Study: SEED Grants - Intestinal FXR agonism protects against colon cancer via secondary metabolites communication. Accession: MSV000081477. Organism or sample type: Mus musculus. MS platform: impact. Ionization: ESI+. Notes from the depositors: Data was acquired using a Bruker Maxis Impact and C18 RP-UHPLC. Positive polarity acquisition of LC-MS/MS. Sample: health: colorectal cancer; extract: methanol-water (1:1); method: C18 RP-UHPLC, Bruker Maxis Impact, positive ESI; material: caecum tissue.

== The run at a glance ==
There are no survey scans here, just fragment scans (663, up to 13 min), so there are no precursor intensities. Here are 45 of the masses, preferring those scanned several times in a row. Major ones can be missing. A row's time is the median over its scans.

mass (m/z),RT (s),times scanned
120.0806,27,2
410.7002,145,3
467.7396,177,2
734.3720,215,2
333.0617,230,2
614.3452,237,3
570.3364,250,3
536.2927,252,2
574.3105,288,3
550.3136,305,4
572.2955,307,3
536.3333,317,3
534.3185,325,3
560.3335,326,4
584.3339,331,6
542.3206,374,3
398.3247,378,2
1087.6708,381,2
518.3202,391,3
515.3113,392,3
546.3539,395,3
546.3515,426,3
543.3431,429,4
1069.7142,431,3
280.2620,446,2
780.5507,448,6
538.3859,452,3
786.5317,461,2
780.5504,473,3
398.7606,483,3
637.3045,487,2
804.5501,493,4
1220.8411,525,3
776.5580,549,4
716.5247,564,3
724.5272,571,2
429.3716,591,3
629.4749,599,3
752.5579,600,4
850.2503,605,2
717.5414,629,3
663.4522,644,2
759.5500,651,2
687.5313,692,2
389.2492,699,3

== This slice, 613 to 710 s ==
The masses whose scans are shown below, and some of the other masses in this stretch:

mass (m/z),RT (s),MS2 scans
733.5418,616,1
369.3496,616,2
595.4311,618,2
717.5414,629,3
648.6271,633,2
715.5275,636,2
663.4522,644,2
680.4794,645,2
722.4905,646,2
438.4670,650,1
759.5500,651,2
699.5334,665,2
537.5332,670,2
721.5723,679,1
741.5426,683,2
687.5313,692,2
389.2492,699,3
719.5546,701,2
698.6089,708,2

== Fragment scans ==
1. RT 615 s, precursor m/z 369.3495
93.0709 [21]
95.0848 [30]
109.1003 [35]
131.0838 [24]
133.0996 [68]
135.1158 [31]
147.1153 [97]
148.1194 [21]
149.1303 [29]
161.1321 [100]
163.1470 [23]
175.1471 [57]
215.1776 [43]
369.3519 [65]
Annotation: Ion formula C27H45+; adduct and structure open. A better scan would help confirm this.

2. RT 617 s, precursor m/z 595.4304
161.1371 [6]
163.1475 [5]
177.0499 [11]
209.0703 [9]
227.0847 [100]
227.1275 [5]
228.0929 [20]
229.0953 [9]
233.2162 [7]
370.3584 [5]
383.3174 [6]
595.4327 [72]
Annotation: Ion formula probably C36H60NaO5+.

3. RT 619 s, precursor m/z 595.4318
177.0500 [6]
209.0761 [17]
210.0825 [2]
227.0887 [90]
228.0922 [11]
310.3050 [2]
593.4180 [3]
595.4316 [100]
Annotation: Ion formula probably C36H60NaO5+. Confidence 0.59. Likely class: Steroids and steroid derivatives.
Annotated peaks:
- 227.0887 = C9H16NaO5+
- 595.4316 = C36H60NaO5+ (precursor)

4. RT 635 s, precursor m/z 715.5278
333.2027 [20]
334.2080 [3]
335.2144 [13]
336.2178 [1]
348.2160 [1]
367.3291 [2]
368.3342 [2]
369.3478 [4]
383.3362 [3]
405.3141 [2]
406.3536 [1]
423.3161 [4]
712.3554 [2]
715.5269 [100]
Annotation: Formula candidates: C39H75N2O7S+ 0.10.

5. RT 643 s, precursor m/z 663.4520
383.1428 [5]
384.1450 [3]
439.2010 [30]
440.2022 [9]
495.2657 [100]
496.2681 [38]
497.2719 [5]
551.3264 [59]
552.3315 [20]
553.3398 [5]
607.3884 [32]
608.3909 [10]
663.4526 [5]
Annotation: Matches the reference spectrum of Tris(2,4-di-tert-butylphenyl)phosphate. Formula C42H63O4P, ion [M+H]+, structure CC(C)(C)c1ccc(OP(=O)(Oc2ccc(C(C)(C)C)cc2C(C)(C)C)Oc2ccc(C(C)(C)C)cc2C(C)(C)C)c(C(C)(C)C)c1. Compound class: Organic acids and derivatives / Organic phosphoric acids and derivatives.
Annotated peaks:
- 439.2010 = C26H32O4P+
- 495.2657 = C30H40O4P+ (C12H24 lost)
- 551.3264 = C34H48O4P+ (C8H16 lost)
- 553.3398 = C34H50O4P+ (C8H14 lost)
- 607.3884 = C38H56O4P+ (C4H8 lost)
- 663.4526 = C42H64O4P+ (precursor)

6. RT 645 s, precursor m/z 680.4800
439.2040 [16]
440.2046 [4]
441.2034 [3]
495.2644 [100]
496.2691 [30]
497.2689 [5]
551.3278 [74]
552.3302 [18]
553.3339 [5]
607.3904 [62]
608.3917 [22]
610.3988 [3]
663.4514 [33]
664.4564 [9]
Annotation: Elutes with scan 5, and the two masses fit one molecule, C42H63O4P, as [M+H]+ there and [M+NH4]+ here. [M+NH4]+ of C42H63O4P, probably Tris(2,4-di-tert-butylphenyl)phosphate, CC(C)(C)c1ccc(OP(=O)(Oc2ccc(C(C)(C)C)cc2C(C)(C)C)Oc2ccc(C(C)(C)C)cc2C(C)(C)C)c(C(C)(C)C)c1. Confidence 0.80. Likely class: Organic phosphoric acids and derivatives.
Candidates for C42H63O4P [M+NH4]+, with the chance of each:
- 0.80 Tris(2,4-di-tert-butylphenyl)phosphate, CC(C)(C)c1ccc(OP(=O)(Oc2ccc(C(C)(C)C)cc2C(C)(C)C)Oc2ccc(C(C)(C)C)cc2C(C)(C)C)c(C(C)(C)C)c1
- 0.20 other
Annotated peaks:
- 439.2040 = C26H32O4P+
- 495.2644 = C30H40O4P+ (C12H27N lost)
- 551.3278 = C34H48O4P+ (C8H19N lost)
- 607.3904 = C38H56O4P+ (C4H11N lost)
- 663.4514 = C42H64O4P+ (NH3 lost)

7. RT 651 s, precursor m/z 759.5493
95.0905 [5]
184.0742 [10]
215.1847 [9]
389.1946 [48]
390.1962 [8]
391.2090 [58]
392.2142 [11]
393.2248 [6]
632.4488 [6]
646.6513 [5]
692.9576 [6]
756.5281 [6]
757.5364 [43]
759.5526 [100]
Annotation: Formula candidates: C44H75N2O8+ 0.12.

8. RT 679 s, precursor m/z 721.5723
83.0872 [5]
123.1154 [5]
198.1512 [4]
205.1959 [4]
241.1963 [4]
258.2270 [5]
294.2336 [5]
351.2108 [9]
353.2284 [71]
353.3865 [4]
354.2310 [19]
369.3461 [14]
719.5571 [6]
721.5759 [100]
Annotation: Ion formula probably C47H77O5+. A better scan would help confirm this.

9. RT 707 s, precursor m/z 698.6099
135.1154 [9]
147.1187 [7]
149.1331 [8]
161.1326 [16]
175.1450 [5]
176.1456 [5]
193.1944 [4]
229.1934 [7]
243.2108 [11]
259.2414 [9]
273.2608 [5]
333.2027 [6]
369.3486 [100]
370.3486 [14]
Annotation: Likely formula C45H76O4 ([M+NH4]+, ion C45H80NO4+). A better scan would help confirm this. Confidence 0.93.
Annotated peaks:
- 161.1326 = C12H17+
- 193.1944 = C14H25+
- 229.1934 = C17H25+
- 243.2108 = C18H27+
- 259.2414 = C19H31+
- 369.3486 = C27H45+

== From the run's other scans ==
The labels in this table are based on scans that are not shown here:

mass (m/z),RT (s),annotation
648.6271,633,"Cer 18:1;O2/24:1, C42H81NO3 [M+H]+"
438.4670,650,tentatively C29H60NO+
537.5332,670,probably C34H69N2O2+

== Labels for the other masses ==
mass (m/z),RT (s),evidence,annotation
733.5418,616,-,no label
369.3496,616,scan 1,probably C27H45+
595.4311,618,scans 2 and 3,tentatively C36H60NaO5+
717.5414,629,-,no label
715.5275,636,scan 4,no label
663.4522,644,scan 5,"putatively Tris(2,4-di-tert-butylphenyl)phosphate, C42H63O4P [M+H]+, usually a lab contaminant"
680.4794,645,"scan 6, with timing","probably [M+NH4]+ of the molecule that gives 663.4522 (putatively Tris(2,4-di-tert-butylphenyl)phosphate), usually a lab contaminant"
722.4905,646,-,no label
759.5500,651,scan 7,no label
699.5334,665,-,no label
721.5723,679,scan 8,tentatively C47H77O5+
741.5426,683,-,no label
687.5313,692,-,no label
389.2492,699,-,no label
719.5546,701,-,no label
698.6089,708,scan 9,probably C45H76O4 [M+NH4]+

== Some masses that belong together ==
- At 644 s, 2 masses probably come from one molecule, putatively Tris(2,4-di-tert-butylphenyl)phosphate (C42H63O4P), usually a lab contaminant: 663.4522 [M+H]+ and 680.4794 [M+NH4]+.